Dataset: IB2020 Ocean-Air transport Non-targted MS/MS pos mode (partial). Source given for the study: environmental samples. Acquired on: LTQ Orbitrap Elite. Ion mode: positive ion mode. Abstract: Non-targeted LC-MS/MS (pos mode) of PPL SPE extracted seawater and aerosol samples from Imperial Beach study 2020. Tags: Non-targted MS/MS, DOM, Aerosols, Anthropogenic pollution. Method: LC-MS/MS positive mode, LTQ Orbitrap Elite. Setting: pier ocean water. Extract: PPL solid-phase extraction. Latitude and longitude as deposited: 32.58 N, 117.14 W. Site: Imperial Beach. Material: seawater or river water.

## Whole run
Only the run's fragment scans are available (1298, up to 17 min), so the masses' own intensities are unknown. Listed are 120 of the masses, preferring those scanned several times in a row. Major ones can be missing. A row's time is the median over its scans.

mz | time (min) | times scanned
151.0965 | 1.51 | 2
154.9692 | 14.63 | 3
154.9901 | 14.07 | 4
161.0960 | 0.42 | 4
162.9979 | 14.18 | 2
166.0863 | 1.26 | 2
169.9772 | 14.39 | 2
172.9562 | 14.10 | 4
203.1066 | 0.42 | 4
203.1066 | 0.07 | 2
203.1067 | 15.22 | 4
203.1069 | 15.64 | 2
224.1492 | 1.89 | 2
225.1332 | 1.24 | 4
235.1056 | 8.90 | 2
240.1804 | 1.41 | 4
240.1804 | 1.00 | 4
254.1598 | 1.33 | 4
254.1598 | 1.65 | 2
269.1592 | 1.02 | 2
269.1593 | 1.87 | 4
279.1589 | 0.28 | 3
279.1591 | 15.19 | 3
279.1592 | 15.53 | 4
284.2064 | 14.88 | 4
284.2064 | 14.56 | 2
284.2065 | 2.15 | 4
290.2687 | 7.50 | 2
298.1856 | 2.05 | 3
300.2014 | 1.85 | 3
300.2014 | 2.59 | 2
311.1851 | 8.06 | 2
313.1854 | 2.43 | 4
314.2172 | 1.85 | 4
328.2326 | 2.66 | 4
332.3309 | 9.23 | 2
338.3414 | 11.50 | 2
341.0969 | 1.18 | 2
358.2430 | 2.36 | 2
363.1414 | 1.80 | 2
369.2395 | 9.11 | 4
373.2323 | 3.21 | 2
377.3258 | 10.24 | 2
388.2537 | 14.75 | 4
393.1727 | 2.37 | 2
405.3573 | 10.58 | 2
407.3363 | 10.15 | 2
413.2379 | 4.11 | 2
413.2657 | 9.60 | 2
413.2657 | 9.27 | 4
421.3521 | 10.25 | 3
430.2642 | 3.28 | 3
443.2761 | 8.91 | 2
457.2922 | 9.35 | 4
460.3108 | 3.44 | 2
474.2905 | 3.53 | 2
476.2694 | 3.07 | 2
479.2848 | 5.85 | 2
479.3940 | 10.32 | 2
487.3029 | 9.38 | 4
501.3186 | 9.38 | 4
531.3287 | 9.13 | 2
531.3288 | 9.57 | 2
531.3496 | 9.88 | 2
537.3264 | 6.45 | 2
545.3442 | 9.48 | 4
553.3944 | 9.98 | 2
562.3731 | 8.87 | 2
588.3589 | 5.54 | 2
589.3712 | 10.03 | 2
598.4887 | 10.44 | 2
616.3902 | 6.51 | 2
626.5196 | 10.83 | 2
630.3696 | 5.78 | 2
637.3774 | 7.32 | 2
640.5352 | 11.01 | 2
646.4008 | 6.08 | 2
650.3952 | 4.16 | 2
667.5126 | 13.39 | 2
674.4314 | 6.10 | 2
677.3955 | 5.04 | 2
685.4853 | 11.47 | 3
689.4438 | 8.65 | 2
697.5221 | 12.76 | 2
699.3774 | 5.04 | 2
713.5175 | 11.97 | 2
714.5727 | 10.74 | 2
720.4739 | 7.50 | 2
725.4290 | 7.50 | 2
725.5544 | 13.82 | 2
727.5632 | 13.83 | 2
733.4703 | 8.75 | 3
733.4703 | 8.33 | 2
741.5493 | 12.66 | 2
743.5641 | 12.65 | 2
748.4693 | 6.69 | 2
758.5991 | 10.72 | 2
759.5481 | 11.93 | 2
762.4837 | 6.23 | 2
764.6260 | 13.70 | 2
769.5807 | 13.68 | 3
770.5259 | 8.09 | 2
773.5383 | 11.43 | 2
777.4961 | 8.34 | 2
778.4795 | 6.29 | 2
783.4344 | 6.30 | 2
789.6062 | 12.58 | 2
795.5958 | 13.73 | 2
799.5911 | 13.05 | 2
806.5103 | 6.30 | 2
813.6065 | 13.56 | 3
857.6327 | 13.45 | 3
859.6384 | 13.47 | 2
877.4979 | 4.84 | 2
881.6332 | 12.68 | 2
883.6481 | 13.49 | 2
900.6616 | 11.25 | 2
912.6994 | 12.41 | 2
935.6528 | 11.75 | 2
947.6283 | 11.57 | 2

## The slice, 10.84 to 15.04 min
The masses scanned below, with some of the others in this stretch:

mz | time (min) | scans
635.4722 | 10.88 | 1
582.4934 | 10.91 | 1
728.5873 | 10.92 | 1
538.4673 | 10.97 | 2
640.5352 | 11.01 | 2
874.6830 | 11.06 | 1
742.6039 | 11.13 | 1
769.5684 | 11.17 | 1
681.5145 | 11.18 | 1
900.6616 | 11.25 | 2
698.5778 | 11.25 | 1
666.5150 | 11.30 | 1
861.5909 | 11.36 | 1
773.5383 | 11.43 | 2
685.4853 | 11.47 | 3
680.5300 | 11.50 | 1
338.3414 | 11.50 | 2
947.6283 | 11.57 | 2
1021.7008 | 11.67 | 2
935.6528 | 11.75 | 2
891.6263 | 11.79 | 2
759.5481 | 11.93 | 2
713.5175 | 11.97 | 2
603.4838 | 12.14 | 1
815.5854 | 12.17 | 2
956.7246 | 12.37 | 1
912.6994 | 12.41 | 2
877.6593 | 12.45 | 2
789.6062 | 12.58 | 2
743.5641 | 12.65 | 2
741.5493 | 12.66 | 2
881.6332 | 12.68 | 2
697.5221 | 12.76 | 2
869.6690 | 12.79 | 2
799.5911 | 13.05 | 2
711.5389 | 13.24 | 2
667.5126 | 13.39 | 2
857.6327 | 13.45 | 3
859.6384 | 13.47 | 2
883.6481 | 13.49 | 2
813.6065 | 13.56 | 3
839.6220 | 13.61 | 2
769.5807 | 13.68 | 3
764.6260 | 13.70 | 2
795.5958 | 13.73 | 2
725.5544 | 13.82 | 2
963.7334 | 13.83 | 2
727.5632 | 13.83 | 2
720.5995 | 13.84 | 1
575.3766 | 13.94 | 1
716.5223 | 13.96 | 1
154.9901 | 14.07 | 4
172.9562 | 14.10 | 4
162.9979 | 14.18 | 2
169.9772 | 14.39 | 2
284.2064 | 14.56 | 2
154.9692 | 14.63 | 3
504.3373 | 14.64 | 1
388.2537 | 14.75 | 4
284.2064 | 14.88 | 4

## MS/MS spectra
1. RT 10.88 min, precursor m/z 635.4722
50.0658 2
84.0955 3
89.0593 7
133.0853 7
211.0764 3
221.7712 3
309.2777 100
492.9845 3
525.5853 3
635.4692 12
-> [M+H]+ of C34H66O10; a weak lead is CCCCCCCCC=CCCCCCCCC(=O)OCCOCCOCCOCCOCCOCCOCCOCCO or something close to it. Class: Fatty Acyls.
Fragment ions:
309.2777: C20H37O2+
635.4692: C34H67O10+ precursor

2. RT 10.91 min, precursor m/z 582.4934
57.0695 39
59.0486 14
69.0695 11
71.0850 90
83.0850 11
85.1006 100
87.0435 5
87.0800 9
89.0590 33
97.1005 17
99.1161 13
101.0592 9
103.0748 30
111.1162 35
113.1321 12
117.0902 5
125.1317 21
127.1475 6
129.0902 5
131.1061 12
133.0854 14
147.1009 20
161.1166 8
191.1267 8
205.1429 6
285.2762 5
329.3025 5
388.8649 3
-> Likely formula C31H64O8 ([M+NH4]+, ion C31H68NO8+). Class: Organooxygen compounds.
Ranked candidates for C31H64O8 [M+NH4]+:
CCCCCCCCCCCCCOCC(C)OCC(C)OCC(C)OCC(C)OCCOCCOCCO (0.11)
CCCCCCCCCCCCCOCCOCC(C)OCC(C)OCC(C)OCC(C)OCCOCCO (in silico) (0.09)
something else (0.80)
Fragment ions:
57.0695: C4H9+
59.0486: C3H7O+
69.0695: C5H9+
71.0850: C5H11+
83.0850: C6H11+
85.1006: C6H13+
87.0435: C4H7O2+
87.0800: C5H11O+
97.1005: C7H13+
99.1161: C7H15+
101.0592: C5H9O2+
103.0748: C5H11O2+
111.1162: C8H15+
113.1321: C8H17+
117.0902: C6H13O2+
125.1317: C9H17+
127.1475: C9H19+
129.0902: C7H13O2+
131.1061: C7H15O2+
147.1009: C7H15O3+
161.1166: C8H17O3+
191.1267: C9H19O4+
205.1429: C10H21O4+

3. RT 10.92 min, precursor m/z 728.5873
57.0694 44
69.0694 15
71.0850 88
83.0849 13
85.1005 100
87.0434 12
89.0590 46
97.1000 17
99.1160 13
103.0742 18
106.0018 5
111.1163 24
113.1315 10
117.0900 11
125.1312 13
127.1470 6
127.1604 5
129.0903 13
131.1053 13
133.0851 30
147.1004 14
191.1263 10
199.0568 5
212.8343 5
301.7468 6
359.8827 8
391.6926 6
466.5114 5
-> Likely formula C38H78O11 ([M+NH4]+, ion C38H82NO11+). Class: Organooxygen compounds.
Ranked candidates for C38H78O11 [M+NH4]+:
CCCCCCCCCCCCCOCC(C)OCC(C)OCC(C)OCC(C)OCC(C)OCCOCCOCCOCCOCCO (0.18)
something else (0.82)
Fragment ions:
57.0694: C4H9+
69.0694: C5H9+
71.0850: C5H11+
83.0849: C6H11+
85.1005: C6H13+
87.0434: C4H7O2+
97.1000: C7H13+
99.1160: C7H15+
103.0742: C5H11O2+
111.1163: C8H15+
113.1315: C8H17+
117.0900: C6H13O2+
125.1312: C9H17+
127.1470: C9H19+
129.0903: C7H13O2+
131.1053: C7H15O2+
147.1004: C7H15O3+
191.1263: C9H19O4+

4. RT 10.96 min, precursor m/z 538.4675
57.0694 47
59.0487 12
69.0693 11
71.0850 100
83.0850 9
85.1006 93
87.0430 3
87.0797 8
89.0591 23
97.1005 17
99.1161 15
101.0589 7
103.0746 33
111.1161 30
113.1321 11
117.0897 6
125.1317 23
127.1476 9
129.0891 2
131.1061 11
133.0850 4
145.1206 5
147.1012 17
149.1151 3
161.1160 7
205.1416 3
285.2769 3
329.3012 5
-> Likely formula C29H60O7 ([M+NH4]+, ion C29H64NO7+). Class: Organooxygen compounds.
Ranked candidates for C29H60O7 [M+NH4]+:
CCCCCCCCCCCCCOCC(C)OCC(C)OCC(C)OCC(C)OCCOCCO (0.25)
CCCCCCCCCCCCCCOCC(C)OCC(C)OCC(C)OCCOCCOCCO (0.04)
CCCCCCCCCCCCCCCOCC(C)OCC(C)OCCOCCOCCOCCO (0.03)
something else (0.68)
Fragment ions:
57.0694: C4H9+
59.0487: C3H7O+
69.0693: C5H9+
71.0850: C5H11+
83.0850: C6H11+
85.1006: C6H13+
87.0797: C5H11O+
97.1005: C7H13+
99.1161: C7H15+
101.0589: C5H9O2+
103.0746: C5H11O2+
111.1161: C8H15+
113.1321: C8H17+
117.0897: C6H13O2+
125.1317: C9H17+
127.1476: C9H19+
131.1061: C7H15O2+
145.1206: C8H17O2+
147.1012: C7H15O3+
161.1160: C8H17O3+

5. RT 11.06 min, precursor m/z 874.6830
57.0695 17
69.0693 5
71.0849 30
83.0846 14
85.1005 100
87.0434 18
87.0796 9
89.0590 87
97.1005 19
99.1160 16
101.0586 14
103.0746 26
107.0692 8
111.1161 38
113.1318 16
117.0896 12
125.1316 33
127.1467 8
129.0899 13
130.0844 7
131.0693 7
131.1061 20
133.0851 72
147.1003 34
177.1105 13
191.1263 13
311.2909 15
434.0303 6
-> Likely formula C45H92O14 ([M+NH4]+, ion C45H96NO14+). Class: Organooxygen compounds.
Fragment ions:
57.0695: C4H9+
69.0693: C5H9+
71.0849: C5H11+
83.0846: C6H11+
85.1005: C6H13+
87.0434: C4H7O2+
87.0796: C5H11O+
89.0590: C4H9O2+
97.1005: C7H13+
99.1160: C7H15+
101.0586: C5H9O2+
103.0746: C5H11O2+
107.0692: C4H11O3+
111.1161: C8H15+
113.1318: C8H17+
117.0896: C6H13O2+
125.1316: C9H17+
127.1467: C9H19+
129.0899: C7H13O2+
131.0693: C6H11O3+
131.1061: C7H15O2+
147.1003: C7H15O3+
177.1105: C8H17O4+
191.1263: C9H19O4+

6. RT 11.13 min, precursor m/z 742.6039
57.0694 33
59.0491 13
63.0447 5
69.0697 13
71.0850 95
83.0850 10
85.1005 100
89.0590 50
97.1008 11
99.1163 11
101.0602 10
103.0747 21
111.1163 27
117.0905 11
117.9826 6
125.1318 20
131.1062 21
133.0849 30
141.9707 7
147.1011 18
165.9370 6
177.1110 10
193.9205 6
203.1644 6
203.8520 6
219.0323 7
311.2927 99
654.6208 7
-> [M+NH4]+ of C39H80O11; a weak lead is CCCCCCCCCCCCCOCC(C)OCC(C)OCC(C)OCC(C)OCC(C)OCC(C)OCCOCCOCCOCCO or something close to it. Class: Organooxygen compounds.
Ranked candidates for C39H80O11 [M+NH4]+:
CCCCCCCCCCCCCOCC(C)OCC(C)OCC(C)OCC(C)OCC(C)OCC(C)OCCOCCOCCOCCO (0.10)
CCCCCCCCCCCCCCCOCC(C)OCC(C)OCC(C)OCC(C)OCCOCCOCCOCCOCCOCCO (0.04)
CCCCCCCCCCCCCCOCC(C)OCC(C)OCC(C)OCC(C)OCC(C)OCCOCCOCCOCCOCCO (0.04)
something else (0.82)
Fragment ions:
57.0694: C4H9+
59.0491: C3H7O+
69.0697: C5H9+
71.0850: C5H11+
83.0850: C6H11+
85.1005: C6H13+
97.1008: C7H13+
99.1163: C7H15+
101.0602: C5H9O2+
103.0747: C5H11O2+
111.1163: C8H15+
117.0905: C6H13O2+
125.1318: C9H17+
131.1062: C7H15O2+
147.1011: C7H15O3+
311.2927: C20H39O2+

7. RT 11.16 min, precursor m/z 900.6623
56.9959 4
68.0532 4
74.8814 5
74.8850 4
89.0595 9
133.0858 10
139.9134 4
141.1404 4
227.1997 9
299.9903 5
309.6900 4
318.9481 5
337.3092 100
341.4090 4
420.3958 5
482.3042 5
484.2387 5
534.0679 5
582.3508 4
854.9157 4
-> Likely formula C46H90O15 ([M+NH4]+, ion C46H94NO15+). A better scan would help confirm this.
Ranked candidates for C46H90O15 [M+NH4]+:
CCCCCCCCCCCC(=O)OCCOCCOCCOCCOCCOCCOCCOCCOCCOCCOCCOCCOC(=O)CCCCCCCCC (0.39)
CCCCCCCCCCCCCC(=O)OCCOCCOCCOCCOCCOCCOCCOCCOCCOCCOCCOCCOC(=O)CCCCCCC (in silico) (0.06)
something else (0.55)
Fragment ions:
89.0595: C4H9O2+
227.1997: C14H27O2+
337.3092: C22H41O2+
482.3042: C33H40NO2+

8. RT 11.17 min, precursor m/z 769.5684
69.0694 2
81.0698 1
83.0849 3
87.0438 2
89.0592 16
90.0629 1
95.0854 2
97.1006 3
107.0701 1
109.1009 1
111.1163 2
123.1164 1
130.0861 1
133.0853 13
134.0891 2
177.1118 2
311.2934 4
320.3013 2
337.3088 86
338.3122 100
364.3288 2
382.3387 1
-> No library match. No formula scored well. Fragments with one fitting formula: 89.0592 C4H9O2+. Commonly read as 89.0592 (polyethylene glycol unit), though other structures fit.

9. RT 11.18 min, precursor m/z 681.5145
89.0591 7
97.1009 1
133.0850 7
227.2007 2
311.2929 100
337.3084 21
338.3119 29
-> [M+H]+ of C36H72O11; a weak lead is CCCCCCCCCCCCCCCCCC(=O)OCCOCCOCCOCCOCCOCCOCCOCCOCCO or something close to it. Class: Fatty Acyls.
Fragment ions:
89.0591: C4H9O2+
311.2929: C20H39O2+
337.3084: C22H41O2+

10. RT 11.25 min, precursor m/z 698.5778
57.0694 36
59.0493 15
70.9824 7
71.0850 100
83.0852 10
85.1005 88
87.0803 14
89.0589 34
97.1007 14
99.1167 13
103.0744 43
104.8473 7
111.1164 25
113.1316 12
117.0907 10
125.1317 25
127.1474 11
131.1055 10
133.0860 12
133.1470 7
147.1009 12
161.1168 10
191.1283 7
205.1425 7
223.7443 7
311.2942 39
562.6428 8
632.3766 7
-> Best ion formula, uncertain: C37H80NO10+.
Ranked candidates for C37H76O10 [M+NH4]+:
CCCCCCCCCCCCCOCC(C)OCC(C)OCC(C)OCC(C)OCC(C)OCC(C)OCCOCCOCCO (0.19)
CCCCCCCCCCCCCCCOCC(C)OCC(C)OCC(C)OCC(C)OCCOCCOCCOCCOCCO (0.05)
CCCCCCCCCCCCCCOCC(C)OCC(C)OCC(C)OCC(C)OCC(C)OCCOCCOCCOCCO (0.04)
something else (0.72)
Fragment ions:
57.0694: C4H9+
59.0493: C3H7O+
71.0850: C5H11+
83.0852: C6H11+
85.1005: C6H13+
87.0803: C5H11O+
97.1007: C7H13+
99.1167: C7H15+
103.0744: C5H11O2+
111.1164: C8H15+
113.1316: C8H17+
117.0907: C6H13O2+
125.1317: C9H17+
127.1474: C9H19+
131.1055: C7H15O2+
147.1009: C7H15O3+
161.1168: C8H17O3+
205.1425: C10H21O4+

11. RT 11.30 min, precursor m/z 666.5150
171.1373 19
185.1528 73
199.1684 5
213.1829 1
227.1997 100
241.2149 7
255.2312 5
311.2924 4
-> [M+NH4]+ of C35H68O10; a weak lead is CCCCCCCCCCCC(=O)OCCOCCOCCOCCOCCOCCOCCOC(=O)CCCCCCCC or something close to it. Class: Fatty Acyls.
Ranked candidates for C35H68O10 [M+NH4]+:
CCCCCCCCCCCC(=O)OCCOCCOCCOCCOCCOCCOCCOC(=O)CCCCCCCC (0.37)
something else (0.63)
Fragment ions:
171.1373: C10H19O2+
185.1528: C11H21O2+
199.1684: C12H23O2+
227.1997: C14H27O2+
241.2149: C15H29O2+
255.2312: C16H31O2+
311.2924: C20H39O2+

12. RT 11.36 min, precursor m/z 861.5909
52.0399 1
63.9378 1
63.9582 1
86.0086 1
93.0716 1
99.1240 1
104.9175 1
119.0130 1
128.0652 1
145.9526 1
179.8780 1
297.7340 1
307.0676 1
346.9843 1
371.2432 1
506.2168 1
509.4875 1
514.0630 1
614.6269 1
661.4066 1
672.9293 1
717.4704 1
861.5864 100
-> Best ion formula, uncertain: C44H86NaO14+. Another ion of the same compound would help confirm this.

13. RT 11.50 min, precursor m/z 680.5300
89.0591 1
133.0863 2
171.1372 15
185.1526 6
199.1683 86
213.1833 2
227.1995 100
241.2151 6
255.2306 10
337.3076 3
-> Likely formula C36H70O10 ([M+NH4]+, ion C36H74NO10+). Class: Fatty Acyls.
Ranked candidates for C36H70O10 [M+NH4]+:
CCCCCCCCCCCC(=O)OCCOCCOCCOCCOCCOCCOCCOC(=O)CCCCCCCCC (0.50)
CCCCCCCCCCCCCC(=O)OCCOCCOCCOCCOCCOCCOCCOC(=O)CCCCCCC (in silico) (0.06)
something else (0.44)
Fragment ions:
171.1372: C10H19O2+
185.1526: C11H21O2+
199.1683: C12H23O2+
227.1995: C14H27O2+
241.2151: C15H29O2+
255.2306: C16H31O2+

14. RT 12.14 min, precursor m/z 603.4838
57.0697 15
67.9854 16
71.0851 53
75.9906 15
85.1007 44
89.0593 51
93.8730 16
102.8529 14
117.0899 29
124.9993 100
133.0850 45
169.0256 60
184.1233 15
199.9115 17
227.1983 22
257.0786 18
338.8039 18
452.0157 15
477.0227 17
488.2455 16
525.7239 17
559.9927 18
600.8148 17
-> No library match. No formula scored well. Fragments with one fitting formula: 89.0593 C4H9O2+, 85.1007 C6H13+, 71.0851 C5H11+, 57.0697 C4H9+. Commonly read as 89.0593 (polyethylene glycol unit), though other structures fit.

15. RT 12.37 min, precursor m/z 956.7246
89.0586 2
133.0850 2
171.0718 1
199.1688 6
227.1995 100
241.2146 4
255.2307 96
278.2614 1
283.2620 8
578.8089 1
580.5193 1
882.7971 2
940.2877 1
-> Likely formula C50H98O15 ([M+NH4]+, ion C50H102NO15+). Class: Glycerolipids.
Ranked candidates for C50H98O15 [M+NH4]+:
CCCCCCCCCCCCCC(=O)OCCOCCOCCOCCOCCOCCOCCOCCOCCOCCOCCOCCOC(=O)CCCCCCCCCCC (in silico) (0.22)
something else (0.78)
Fragment ions:
199.1688: C12H23O2+
227.1995: C14H27O2+
255.2307: C16H31O2+
283.2620: C18H35O2+

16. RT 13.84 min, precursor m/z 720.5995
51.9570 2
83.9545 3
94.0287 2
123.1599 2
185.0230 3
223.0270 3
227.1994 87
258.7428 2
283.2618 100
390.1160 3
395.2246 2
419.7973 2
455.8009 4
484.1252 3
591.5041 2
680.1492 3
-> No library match. Candidate ion formulas, none certain: C40H82NO9+, score 0.45.

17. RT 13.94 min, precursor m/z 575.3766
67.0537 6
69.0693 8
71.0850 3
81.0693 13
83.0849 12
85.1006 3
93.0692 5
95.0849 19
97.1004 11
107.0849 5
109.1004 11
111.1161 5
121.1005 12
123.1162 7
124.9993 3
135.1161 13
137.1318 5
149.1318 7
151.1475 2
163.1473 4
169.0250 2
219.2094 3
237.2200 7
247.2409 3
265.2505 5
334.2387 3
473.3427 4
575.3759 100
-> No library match. Candidate ion formulas, none certain: C30H55O10+, score 0.14. Fragments with one fitting formula: 163.1473 C12H19+, 151.1475 C11H19+, 149.1318 C11H17+, 137.1318 C10H17+, 135.1161 C10H15+, 123.1162 C9H15+, 121.1005 C9H13+, 111.1161 C8H15+, 109.1004 C8H13+, 107.0849 C8H11+, 97.1004 C7H13+, 95.0849 C7H11+, 93.0692 C7H9+, 85.1006 C6H13+, 83.0849 C6H11+, 81.0693 C6H9+, 71.0850 C5H11+, 69.0693 C5H9+, 67.0537 C5H7+.

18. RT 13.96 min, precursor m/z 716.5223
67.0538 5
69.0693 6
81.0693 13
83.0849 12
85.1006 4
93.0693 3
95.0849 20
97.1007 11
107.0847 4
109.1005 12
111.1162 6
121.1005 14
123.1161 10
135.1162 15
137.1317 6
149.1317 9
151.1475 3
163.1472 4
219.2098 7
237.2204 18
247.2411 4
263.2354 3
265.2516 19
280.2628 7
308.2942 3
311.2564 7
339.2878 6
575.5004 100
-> Level 3: PE 34:2 | C39H74NO8P | [M+H]+.
Fragment ions:
67.0538: C5H7+
69.0693: C5H9+
81.0693: C6H9+
83.0849: C6H11+
95.0849: C7H11+
97.1007: C7H13+
109.1005: C8H13+
111.1162: C8H15+
121.1005: C9H13+
123.1161: C9H15+
135.1162: C10H15+
137.1317: C10H17+
149.1317: C11H17+
163.1472: C12H19+
219.2098: C16H27+
237.2204: C16H29O+
247.2411: C18H31+
265.2516: C18H33O+
280.2628: C18H34NO+
311.2564: C19H35O3+
339.2878: C21H39O3+
575.5004: C37H67O4+ (loss of C2H8NO4P)

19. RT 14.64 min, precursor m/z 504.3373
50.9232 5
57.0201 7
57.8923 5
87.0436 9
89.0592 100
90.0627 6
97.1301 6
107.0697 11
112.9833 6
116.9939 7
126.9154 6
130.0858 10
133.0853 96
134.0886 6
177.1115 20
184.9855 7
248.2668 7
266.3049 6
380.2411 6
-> Likely formula C22H46O11 ([M+NH4]+, ion C22H50NO11+). Class: Organooxygen compounds.
Ranked candidates for C22H46O11 [M+NH4]+:
CCOCCOCCOCCOCCOCCOCCOCCOCCOCCOCCO (0.13)
OCCOCCOCCOCCOCCCCOCCOCCOCCOCCOCCO (0.05)
something else (0.82)
Fragment ions:
87.0436: C4H7O2+
89.0592: C4H9O2+
107.0697: C4H11O3+
177.1115: C8H17O4+

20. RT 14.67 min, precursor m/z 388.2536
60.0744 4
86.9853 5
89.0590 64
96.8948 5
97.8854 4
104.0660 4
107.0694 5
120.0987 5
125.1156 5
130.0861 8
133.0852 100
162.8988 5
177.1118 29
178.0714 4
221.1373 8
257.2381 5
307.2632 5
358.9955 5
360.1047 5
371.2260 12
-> Likely Octaethylene glycol, OCCOCCOCCOCCOCCOCCOCCOCCO (C16H34O9, [M+NH4]+). Class: Organooxygen compounds.
Ranked candidates for C16H34O9 [M+NH4]+:
Octaethylene glycol, OCCOCCOCCOCCOCCOCCOCCOCCO (0.87)
something else (0.13)
Fragment ions:
89.0590: C4H9O2+ (*CCOCCO)
107.0694: C4H11O3+ (*OCCOCCO)
177.1118: C8H17O4+ (*CCOCCOCCOCCO)
371.2260: C16H35O9+ (loss of NH3)

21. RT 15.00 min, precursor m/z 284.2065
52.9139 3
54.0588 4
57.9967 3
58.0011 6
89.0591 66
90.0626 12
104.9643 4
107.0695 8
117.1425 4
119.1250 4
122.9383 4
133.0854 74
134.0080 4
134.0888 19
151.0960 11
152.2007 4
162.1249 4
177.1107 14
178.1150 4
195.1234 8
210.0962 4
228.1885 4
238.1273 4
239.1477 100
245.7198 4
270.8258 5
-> Tentatively 3,6,9,12,15-Pentaoxaheptadecan-1-ol, CCOCCOCCOCCOCCOCCO (C12H26O6, [M+NH4]+). Class: Organooxygen compounds.
Ranked candidates for C12H26O6 [M+NH4]+:
3,6,9,12,15-Pentaoxaheptadecan-1-ol, CCOCCOCCOCCOCCOCCO (0.53)
something else (0.47)
Fragment ions:
89.0591: C4H9O2+
107.0695: C4H11O3+ (loss of C8H19NO3)
151.0960: C6H15O4+ (loss of C6H15NO2)
239.1477: C10H23O6+ (loss of C2H7N)

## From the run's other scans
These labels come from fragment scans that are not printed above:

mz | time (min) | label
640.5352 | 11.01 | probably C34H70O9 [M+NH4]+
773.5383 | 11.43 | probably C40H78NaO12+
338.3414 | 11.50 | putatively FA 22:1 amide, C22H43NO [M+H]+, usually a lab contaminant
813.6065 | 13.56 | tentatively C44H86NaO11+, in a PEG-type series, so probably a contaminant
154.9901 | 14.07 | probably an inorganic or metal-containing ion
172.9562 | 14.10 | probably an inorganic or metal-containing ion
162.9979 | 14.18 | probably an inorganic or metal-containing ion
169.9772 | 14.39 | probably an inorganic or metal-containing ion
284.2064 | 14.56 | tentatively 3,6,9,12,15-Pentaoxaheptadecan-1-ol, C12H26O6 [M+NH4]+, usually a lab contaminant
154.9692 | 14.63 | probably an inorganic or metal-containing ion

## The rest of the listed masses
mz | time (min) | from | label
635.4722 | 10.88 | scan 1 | tentatively CCCCCCCCC=CCCCCCCCC(=O)OCCOCCOCCOCCOCCOCCOCCOCCO or an isomer, C34H66O10 [M+H]+, usually a lab contaminant
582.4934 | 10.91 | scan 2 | probably C31H64O8 [M+NH4]+, in a PEG-type series, so probably a contaminant
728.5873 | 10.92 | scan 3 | probably C38H78O11 [M+NH4]+
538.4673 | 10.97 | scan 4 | probably C29H60O7 [M+NH4]+, in a PEG-type series, so probably a contaminant
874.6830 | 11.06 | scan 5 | probably C45H92O14 [M+NH4]+
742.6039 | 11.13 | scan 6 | tentatively CCCCCCCCCCCCCOCC(C)OCC(C)OCC(C)OCC(C)OCC(C)OCC(C)OCCOCCOCCOCCO or an isomer, C39H80O11 [M+NH4]+, usually a lab contaminant
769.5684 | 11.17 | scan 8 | not assigned
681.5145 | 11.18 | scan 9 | tentatively CCCCCCCCCCCCCCCCCC(=O)OCCOCCOCCOCCOCCOCCOCCOCCOCCO or an isomer, C36H72O11 [M+H]+, usually a lab contaminant
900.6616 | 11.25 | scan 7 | probably C46H90O15 [M+NH4]+
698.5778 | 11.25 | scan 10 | tentatively C37H80NO10+
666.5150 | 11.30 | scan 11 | tentatively CCCCCCCCCCCC(=O)OCCOCCOCCOCCOCCOCCOCCOC(=O)CCCCCCCC or an isomer, C35H68O10 [M+NH4]+, usually a lab contaminant
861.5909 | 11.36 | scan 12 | tentatively C44H86NaO14+
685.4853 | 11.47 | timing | probably [M+Na]+ of the molecule that gives 680.5300 (C36H70O10)
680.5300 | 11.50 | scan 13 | probably C36H70O10 [M+NH4]+
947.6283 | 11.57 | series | likely an ethoxylated polymer, one of a series with steps of C2H4O
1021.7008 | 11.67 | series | likely an ethoxylated polymer, one of a series with steps of C2H4O
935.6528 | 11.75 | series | likely an ethoxylated polymer, one of a series with steps of C2H4O
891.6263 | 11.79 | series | likely an ethoxylated polymer, one of a series with steps of C2H4O
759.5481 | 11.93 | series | likely an ethoxylated polymer, one of a series with steps of C2H4O
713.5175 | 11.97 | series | likely an ethoxylated polymer, one of a series with steps of C2H4O
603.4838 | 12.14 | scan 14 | not assigned
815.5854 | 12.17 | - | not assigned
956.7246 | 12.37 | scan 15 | probably C50H98O15 [M+NH4]+
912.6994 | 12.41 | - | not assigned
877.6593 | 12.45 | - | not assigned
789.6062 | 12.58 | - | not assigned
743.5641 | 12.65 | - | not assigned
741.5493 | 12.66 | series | likely an ethoxylated polymer, one of a series with steps of C2H4O
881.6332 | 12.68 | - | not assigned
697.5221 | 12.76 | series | likely an ethoxylated polymer, one of a series with steps of C2H4O
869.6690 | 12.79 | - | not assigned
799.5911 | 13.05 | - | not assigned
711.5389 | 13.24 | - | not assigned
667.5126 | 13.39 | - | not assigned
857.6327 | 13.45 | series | likely an ethoxylated polymer, one of a series with steps of C2H4O
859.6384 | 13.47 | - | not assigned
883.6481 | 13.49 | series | likely an ethoxylated polymer, one of a series with steps of C2H4O
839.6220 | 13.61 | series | likely an ethoxylated polymer, one of a series with steps of C2H4O
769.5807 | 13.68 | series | likely an ethoxylated polymer, one of a series with steps of C2H4O
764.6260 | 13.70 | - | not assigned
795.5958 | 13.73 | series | likely an ethoxylated polymer, one of a series with steps of C2H4O
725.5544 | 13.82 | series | likely an ethoxylated polymer, one of a series with steps of C2H4O
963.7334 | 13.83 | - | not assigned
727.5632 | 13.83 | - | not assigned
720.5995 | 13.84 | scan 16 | not assigned
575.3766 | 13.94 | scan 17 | not assigned
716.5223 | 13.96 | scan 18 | PE 34:2, C39H74NO8P [M+H]+
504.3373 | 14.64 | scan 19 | probably C22H46O11 [M+NH4]+
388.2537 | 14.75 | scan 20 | likely Octaethylene glycol, C16H34O9 [M+NH4]+, usually a lab contaminant
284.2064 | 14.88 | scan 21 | tentatively 3,6,9,12,15-Pentaoxaheptadecan-1-ol, C12H26O6 [M+NH4]+, usually a lab contaminant

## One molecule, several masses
- At 11.50 min, 2 masses probably come from one molecule, C36H70O10: 680.5300 [M+NH4]+ and 685.4853 [M+Na]+.